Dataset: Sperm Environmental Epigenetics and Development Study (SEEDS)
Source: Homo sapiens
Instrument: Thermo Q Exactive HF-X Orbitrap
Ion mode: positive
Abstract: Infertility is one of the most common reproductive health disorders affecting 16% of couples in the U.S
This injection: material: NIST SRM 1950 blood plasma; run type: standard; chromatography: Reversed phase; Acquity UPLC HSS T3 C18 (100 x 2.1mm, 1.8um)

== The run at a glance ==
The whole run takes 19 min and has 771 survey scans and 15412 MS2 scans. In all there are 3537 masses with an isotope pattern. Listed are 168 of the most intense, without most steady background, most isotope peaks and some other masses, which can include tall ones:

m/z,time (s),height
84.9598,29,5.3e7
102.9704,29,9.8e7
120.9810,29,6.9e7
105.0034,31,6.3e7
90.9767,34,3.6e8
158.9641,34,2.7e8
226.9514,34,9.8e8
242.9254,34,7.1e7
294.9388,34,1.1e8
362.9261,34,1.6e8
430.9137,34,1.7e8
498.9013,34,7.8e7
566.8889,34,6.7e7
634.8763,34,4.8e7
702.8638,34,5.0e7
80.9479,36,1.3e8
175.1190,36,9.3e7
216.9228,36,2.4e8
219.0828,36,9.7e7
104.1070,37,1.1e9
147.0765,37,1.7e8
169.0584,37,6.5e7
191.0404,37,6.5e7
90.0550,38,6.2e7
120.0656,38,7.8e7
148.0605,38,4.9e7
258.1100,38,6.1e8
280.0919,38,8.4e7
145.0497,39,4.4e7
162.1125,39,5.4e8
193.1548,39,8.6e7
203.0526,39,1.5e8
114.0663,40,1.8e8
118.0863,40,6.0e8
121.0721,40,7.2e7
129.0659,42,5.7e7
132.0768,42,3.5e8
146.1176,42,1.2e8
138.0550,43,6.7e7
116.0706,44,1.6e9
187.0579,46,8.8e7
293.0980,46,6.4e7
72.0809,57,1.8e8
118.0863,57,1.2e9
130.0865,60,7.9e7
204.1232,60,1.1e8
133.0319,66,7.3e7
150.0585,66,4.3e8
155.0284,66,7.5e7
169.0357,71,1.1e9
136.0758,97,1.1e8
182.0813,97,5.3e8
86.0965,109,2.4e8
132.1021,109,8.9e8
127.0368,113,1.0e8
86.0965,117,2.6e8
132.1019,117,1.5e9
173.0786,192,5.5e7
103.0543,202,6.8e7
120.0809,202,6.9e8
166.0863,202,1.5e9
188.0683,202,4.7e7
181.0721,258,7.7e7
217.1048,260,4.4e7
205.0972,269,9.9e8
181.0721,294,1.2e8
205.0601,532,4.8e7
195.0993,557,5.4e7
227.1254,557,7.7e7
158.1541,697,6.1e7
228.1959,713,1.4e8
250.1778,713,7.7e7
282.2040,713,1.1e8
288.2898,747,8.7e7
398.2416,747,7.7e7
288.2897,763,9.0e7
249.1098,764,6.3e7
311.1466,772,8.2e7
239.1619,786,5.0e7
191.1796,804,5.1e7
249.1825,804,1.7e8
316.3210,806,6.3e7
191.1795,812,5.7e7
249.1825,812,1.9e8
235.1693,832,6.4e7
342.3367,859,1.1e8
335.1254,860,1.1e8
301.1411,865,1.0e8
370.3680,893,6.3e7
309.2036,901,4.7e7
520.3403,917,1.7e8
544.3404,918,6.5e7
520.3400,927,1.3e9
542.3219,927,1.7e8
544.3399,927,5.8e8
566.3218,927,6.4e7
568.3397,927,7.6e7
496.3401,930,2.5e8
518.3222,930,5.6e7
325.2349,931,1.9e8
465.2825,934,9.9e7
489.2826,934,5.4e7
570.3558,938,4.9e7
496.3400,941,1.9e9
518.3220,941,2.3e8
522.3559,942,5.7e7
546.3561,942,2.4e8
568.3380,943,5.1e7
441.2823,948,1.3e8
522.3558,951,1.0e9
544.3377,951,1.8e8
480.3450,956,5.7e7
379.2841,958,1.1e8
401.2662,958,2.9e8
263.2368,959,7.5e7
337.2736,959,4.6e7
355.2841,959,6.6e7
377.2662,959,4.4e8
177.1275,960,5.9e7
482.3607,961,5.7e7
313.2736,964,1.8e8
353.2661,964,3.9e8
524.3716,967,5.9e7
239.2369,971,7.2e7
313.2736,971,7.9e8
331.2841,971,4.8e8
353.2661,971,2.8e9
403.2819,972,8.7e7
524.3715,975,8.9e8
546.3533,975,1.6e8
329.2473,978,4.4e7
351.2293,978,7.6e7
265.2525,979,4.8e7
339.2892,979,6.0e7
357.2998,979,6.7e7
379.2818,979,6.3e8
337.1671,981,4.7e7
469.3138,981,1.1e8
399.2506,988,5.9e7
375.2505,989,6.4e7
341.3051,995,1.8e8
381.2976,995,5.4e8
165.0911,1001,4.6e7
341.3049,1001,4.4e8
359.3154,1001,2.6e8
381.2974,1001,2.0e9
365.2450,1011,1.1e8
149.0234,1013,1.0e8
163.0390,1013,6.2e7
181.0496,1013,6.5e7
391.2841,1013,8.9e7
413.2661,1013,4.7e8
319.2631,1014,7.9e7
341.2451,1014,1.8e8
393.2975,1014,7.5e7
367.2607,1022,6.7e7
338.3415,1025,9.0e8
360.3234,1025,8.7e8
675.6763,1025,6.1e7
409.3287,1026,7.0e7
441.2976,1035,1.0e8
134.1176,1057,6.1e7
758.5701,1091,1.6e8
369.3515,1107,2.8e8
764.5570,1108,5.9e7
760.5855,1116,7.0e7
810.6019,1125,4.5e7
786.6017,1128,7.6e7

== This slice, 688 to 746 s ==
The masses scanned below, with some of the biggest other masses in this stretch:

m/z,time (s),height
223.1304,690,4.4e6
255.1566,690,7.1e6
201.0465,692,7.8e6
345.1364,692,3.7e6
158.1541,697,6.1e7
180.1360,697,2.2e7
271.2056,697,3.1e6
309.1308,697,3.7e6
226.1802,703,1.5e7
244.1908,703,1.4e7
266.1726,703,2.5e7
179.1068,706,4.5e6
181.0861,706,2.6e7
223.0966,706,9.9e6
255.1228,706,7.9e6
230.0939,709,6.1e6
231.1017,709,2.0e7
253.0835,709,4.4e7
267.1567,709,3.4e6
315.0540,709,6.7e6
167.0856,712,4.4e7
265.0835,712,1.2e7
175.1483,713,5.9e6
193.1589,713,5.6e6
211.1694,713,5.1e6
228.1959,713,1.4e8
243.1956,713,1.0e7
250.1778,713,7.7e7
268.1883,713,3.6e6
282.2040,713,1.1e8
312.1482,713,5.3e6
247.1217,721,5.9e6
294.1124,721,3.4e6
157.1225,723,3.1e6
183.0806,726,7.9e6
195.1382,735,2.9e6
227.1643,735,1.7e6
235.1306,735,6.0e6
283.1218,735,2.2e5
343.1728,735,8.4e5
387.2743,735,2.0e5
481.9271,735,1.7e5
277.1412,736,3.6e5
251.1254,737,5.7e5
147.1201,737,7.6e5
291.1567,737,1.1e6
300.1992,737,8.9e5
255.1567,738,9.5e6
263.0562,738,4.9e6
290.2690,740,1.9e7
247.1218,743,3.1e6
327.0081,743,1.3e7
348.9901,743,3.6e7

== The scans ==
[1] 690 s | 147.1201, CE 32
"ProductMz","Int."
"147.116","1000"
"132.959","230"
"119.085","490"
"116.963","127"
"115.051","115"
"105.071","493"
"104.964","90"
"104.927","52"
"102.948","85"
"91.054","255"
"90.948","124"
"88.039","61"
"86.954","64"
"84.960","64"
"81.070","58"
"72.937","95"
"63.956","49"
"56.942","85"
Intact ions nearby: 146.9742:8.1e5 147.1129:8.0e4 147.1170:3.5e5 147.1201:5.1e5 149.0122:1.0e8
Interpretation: Formula: undetermined. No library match. The spectrum may be mixed.

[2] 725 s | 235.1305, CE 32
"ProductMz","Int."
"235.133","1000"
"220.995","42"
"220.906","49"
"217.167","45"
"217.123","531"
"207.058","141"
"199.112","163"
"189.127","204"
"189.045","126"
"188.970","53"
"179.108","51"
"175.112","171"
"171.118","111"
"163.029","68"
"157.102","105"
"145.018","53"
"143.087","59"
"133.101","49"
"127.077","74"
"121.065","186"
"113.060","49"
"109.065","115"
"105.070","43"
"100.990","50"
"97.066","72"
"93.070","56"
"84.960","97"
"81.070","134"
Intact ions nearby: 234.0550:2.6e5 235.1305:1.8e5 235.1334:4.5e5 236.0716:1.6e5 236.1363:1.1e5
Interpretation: Composition C14H19O3+; not identified further.
Fragment ions: m/z 235.133 C14H19O3+ (precursor); m/z 217.123 C14H17O2+ loss of H2O; m/z 199.112 C14H15O+ loss of 2 H2O; m/z 189.127 C13H17O+ loss of CH2O2; m/z 175.112 C12H15O+ loss of C2H4O2; m/z 171.118 C13H15+ loss of CH2O2 + H2O; m/z 157.102 C12H13+ loss of C2H6O3; m/z 133.101 C10H13+; m/z 121.065 C8H9O+; m/z 113.060 C6H9O2+; m/z 109.065 C7H9O+; m/z 105.070 C8H9+; m/z 97.066 C6H9O+; m/z 93.070 C7H9+; m/z 81.070 C6H9+

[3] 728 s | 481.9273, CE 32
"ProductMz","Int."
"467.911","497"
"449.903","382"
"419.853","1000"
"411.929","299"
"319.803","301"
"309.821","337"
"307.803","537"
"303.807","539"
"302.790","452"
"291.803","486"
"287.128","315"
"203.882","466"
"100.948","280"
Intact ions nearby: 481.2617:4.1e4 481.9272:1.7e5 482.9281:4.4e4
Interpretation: Likely inorganic or metal-containing ion.

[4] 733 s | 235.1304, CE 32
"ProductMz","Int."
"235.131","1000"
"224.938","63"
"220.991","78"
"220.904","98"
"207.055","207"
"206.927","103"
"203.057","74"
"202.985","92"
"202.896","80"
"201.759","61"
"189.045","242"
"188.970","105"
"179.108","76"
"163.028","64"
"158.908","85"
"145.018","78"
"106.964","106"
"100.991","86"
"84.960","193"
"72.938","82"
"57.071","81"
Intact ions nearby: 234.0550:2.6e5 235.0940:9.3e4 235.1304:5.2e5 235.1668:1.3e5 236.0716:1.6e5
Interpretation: Composition C12H20NaO3+; not identified further. This ion alone may not settle the call.

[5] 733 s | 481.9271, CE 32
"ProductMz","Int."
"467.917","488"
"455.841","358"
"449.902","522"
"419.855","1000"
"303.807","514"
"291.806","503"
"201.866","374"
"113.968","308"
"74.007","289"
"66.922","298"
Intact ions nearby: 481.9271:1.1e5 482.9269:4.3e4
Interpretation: Likely inorganic or metal-containing ion.

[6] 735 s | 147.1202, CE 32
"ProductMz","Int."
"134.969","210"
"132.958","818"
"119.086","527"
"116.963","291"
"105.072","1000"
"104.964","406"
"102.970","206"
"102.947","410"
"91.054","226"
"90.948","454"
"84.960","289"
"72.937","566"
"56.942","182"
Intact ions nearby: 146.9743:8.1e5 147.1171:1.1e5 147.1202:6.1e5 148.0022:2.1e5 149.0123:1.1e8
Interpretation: Mass differences fit C3H6 to 105.072. Formula: undetermined. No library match. The spectrum may be mixed.

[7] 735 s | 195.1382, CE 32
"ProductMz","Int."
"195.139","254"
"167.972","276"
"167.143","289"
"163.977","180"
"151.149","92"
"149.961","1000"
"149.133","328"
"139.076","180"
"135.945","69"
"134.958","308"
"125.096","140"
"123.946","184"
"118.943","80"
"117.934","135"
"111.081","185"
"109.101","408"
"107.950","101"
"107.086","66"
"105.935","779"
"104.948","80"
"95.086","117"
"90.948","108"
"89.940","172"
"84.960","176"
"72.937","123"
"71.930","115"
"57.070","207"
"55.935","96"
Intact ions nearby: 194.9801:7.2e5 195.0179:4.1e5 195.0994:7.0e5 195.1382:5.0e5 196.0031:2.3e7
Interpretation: Composition C12H19O2+; not identified further. Possibly formed in the source. Much of the strong signal is not assigned to this ion. The spectrum may be mixed.

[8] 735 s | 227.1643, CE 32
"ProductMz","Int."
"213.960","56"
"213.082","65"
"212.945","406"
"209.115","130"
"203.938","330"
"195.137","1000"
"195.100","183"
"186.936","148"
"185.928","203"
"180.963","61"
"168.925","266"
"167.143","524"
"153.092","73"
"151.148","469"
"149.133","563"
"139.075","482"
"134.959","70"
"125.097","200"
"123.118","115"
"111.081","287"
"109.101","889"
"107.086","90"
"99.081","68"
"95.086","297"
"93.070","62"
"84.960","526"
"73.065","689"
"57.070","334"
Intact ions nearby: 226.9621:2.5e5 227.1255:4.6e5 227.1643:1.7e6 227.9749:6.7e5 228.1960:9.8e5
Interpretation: C13H23O3+; most likely C13H22O3 as [M+H]+. No structure assigned.
Fragment ions: m/z 195.137 C12H19O2+ loss of CH4O; m/z 167.143 C11H19O+ loss of C2H4O2; m/z 153.092 C9H13O2+ loss of C4H10O; m/z 151.148 C11H19+ loss of C2H4O3; m/z 149.133 C11H17+ loss of C2H6O3; m/z 139.075 C8H11O2+ loss of C5H12O; m/z 125.097 C8H13O+; m/z 123.118 C9H15+; m/z 111.081 C7H11O+; m/z 109.101 C8H13+; m/z 107.086 C8H11+; m/z 99.081 C6H11O+; m/z 95.086 C7H11+; m/z 93.070 C7H9+; m/z 73.065 C4H9O+; m/z 57.070 C4H9+

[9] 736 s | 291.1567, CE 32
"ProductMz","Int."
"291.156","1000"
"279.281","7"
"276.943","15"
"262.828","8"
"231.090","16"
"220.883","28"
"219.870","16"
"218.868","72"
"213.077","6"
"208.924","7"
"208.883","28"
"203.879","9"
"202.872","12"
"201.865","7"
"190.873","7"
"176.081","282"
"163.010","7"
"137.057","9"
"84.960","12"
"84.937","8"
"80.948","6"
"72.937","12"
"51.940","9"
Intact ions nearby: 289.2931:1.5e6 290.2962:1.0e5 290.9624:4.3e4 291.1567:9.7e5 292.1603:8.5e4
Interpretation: Ion formula probably C15H24NaO4+. This scan alone may not settle the call.

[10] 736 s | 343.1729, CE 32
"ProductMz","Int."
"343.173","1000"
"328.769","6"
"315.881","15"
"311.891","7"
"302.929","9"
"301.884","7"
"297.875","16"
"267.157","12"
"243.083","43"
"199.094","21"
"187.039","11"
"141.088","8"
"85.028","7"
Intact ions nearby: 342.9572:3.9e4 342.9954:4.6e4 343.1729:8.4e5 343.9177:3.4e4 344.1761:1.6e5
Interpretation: C15H28NaO7+; most likely C15H28O7 as [M+Na]+. No structure assigned.
Fragment ions: m/z 343.173 C15H28NaO7+ (precursor); m/z 267.157 C13H24NaO4+ loss of C2H4O3; m/z 243.083 C9H16NaO6+; m/z 199.094 C8H16NaO4+; m/z 85.028 C4H5O2+
Structure candidates for C15H28O7 [M+Na]+, most likely first: CCCCOCCOC(=O)C(O)C(=O)OCCOCCCC (in silico) 0.12; COC(=O)OCCC(C)CCOC(=O)OCCCCCCO 0.08; O=C(OCCCCCCO)C(O)C(=O)OCCCCCCO (in silico) 0.03; none of these 0.77

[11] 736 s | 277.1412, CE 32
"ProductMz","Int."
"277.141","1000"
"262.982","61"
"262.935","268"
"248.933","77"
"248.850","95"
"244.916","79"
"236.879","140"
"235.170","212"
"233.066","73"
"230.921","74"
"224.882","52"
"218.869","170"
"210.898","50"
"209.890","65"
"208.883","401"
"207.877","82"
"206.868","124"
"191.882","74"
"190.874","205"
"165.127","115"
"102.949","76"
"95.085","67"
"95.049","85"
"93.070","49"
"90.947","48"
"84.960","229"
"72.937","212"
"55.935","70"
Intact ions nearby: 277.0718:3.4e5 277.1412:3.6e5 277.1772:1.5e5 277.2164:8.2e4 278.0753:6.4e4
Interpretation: Likely inorganic or metal-containing ion. The spectrum may be mixed.

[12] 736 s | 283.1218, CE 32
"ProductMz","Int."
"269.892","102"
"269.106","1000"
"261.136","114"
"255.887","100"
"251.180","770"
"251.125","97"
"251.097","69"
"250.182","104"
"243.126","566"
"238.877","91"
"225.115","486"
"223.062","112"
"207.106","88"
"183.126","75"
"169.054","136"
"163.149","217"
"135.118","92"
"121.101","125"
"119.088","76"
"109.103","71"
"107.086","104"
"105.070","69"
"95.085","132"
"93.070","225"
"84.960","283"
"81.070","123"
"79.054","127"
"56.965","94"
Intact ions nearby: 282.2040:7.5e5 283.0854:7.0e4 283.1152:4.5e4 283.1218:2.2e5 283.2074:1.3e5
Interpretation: Fragments with one fitting formula: 163.149 C12H19+, 121.101 C9H13+, 107.086 C8H11+, 105.070 C8H9+, 95.085 C7H11+, 93.070 C7H9+, 81.070 C6H9+, 79.054 C6H7+. Formula: undetermined. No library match. The spectrum may be mixed.

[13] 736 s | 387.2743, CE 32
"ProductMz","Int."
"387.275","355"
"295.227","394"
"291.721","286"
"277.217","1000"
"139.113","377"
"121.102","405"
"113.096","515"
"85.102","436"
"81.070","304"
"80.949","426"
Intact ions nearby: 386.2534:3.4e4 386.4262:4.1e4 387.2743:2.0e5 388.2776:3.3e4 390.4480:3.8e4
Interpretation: Composition C21H39O6+; not identified further. This scan alone may not settle the call.
Fragment ions: m/z 387.275 C21H39O6+ (precursor); m/z 295.227 C18H31O3+ loss of C3H8O3; m/z 277.217 C18H29O2+; m/z 139.113 C9H15O+; m/z 121.102 C9H13+; m/z 113.096 C7H13O+; m/z 85.102 C6H13+; m/z 81.070 C6H9+

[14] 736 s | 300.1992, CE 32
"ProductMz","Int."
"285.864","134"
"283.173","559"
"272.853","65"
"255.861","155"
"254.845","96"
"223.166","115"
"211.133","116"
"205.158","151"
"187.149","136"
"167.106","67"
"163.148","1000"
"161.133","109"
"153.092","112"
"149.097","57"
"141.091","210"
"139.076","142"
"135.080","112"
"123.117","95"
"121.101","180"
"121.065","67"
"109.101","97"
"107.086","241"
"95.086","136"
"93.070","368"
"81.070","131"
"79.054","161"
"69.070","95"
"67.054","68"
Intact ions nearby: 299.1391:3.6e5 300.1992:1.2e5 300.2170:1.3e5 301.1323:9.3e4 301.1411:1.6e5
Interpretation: Composition C16H30NO2S+; not identified further.
Fragment ions: m/z 283.173 C16H27O2S+ loss of NH3; m/z 205.158 C14H21O+; m/z 187.149 C14H19+; m/z 167.106 C10H15O2+; m/z 163.148 C12H19+; m/z 161.133 C12H17+; m/z 153.092 C9H13O2+; m/z 149.097 C10H13O+; m/z 141.091 C8H13O2+; m/z 139.076 C8H11O2+; m/z 135.080 C9H11O+; m/z 123.117 C9H15+; m/z 121.101 C9H13+; m/z 121.065 C8H9O+; m/z 109.101 C8H13+; m/z 107.086 C8H11+; m/z 95.086 C7H11+; m/z 93.070 C7H9+; m/z 81.070 C6H9+; m/z 79.054 C6H7+; m/z 69.070 C5H9+; m/z 67.054 C5H7+

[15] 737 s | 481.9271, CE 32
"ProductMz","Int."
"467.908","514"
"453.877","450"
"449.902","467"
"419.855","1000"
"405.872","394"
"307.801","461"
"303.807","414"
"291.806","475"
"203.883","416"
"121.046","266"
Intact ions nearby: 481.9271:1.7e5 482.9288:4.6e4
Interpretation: Likely inorganic or metal-containing ion.

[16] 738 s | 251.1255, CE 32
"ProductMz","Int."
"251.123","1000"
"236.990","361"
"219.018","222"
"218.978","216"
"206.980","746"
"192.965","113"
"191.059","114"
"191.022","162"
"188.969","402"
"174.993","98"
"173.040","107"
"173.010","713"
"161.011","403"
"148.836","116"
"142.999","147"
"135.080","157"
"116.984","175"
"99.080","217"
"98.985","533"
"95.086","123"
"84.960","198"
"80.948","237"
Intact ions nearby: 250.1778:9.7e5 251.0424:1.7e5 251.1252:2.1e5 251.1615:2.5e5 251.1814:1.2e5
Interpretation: Fragments with one fitting formula: 99.080 C6H11O+, 95.086 C7H11+. Formula: undetermined. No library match. The spectrum may be mixed.

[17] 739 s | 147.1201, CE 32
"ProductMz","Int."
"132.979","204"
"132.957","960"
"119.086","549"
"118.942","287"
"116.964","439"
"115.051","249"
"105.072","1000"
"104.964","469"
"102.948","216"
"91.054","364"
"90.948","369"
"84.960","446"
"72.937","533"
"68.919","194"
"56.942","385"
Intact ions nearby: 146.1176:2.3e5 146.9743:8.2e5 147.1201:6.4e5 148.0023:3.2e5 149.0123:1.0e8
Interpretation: Formula: undetermined. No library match. The spectrum may be mixed.

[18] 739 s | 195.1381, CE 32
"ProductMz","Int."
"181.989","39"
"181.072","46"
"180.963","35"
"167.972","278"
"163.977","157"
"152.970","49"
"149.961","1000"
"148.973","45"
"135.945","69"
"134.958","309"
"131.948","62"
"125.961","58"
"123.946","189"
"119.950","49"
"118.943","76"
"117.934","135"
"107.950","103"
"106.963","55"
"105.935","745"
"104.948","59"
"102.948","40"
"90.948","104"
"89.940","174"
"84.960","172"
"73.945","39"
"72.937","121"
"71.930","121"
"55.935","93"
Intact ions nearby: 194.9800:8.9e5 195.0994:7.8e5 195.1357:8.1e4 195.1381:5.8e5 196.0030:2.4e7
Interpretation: Composition C12H19O2+; not identified further. Possibly formed in the source. Much of the strong signal is not assigned to this ion. The spectrum may be mixed.

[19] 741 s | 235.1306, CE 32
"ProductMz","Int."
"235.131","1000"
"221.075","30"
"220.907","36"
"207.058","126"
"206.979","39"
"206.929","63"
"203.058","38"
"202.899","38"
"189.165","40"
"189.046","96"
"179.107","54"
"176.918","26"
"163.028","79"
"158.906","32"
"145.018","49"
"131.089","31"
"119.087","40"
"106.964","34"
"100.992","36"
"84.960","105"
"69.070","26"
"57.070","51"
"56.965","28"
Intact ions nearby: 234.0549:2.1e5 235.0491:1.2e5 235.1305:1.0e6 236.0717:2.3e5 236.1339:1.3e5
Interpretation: Composition C12H20NaO3+; not identified further. This ion alone may not settle the call.

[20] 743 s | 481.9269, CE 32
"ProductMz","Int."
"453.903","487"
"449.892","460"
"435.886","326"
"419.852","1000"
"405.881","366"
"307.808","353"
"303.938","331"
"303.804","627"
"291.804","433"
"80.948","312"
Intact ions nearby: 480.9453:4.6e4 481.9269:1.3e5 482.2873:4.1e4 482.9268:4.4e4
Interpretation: Likely inorganic or metal-containing ion.

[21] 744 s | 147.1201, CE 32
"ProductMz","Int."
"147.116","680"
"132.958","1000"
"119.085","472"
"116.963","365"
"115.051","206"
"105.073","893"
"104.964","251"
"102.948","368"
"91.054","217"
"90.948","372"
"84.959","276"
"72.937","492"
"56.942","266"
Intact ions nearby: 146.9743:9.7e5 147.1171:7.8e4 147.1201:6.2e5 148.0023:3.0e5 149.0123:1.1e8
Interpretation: Mass differences fit C3H6 to 105.073. Formula: undetermined. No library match. The spectrum may be mixed.

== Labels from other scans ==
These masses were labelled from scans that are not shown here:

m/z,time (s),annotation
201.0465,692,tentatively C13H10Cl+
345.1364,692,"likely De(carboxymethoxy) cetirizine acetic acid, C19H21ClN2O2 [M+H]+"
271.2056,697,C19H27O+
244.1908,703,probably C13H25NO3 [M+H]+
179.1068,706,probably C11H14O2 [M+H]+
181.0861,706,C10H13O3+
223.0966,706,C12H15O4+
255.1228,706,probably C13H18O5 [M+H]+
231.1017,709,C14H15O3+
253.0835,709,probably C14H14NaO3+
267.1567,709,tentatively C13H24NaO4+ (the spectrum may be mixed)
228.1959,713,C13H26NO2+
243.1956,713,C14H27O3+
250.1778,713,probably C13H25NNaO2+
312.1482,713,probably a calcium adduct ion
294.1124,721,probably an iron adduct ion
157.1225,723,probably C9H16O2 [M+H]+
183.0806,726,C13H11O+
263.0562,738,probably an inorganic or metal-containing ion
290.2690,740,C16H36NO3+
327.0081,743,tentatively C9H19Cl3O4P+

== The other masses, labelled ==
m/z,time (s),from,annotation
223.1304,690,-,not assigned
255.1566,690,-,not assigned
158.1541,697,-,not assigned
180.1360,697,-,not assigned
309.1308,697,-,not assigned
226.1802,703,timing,probably [M+H-H2O]+ of the molecule that gives 244.1908 (C13H25NO3)
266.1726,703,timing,probably [M+Na]+ of the molecule that gives 244.1908 (C13H25NO3)
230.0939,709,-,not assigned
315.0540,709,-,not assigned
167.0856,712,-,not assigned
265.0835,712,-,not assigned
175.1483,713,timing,probably [M+H-2H2O]+ of the molecule that gives 228.1959 (C13H22O2)
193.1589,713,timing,probably [M+H-H2O]+ of the molecule that gives 228.1959 (C13H22O2)
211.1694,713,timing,probably [M+H]+ of the molecule that gives 228.1959 (C13H22O2)
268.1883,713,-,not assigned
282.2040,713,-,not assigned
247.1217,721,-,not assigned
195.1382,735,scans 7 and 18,probably C12H19O2+ (the spectrum may be mixed)
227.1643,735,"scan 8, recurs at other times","probably C13H22O3 [M+H]+ (perhaps background, or a peak's tail)"
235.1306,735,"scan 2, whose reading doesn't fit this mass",not assigned
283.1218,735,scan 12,not assigned
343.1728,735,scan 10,probably C15H28O7 [M+Na]+
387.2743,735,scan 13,probably C21H39O6+
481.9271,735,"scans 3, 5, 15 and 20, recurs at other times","probably an inorganic or metal-containing ion (perhaps background, or a peak's tail)"
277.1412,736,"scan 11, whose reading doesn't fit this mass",not assigned
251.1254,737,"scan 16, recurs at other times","not assigned (perhaps background, or a peak's tail)"
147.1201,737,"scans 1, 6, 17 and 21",not assigned
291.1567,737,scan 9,tentatively C15H24NaO4+
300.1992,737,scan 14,C16H30NO2S+
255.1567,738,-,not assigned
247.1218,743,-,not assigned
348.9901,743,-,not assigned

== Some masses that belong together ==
- At 703 s, 3 masses probably come from one molecule, C13H25NO3: 244.1908 [M+H]+, 266.1726 [M+Na]+ and 226.1802 [M+H-H2O]+.
- At 713 s, 4 masses probably come from one molecule, C13H22O2: 228.1959 [M+NH4]+, 211.1694 [M+H]+, 193.1589 [M+H-H2O]+ and 175.1483 [M+H-2H2O]+.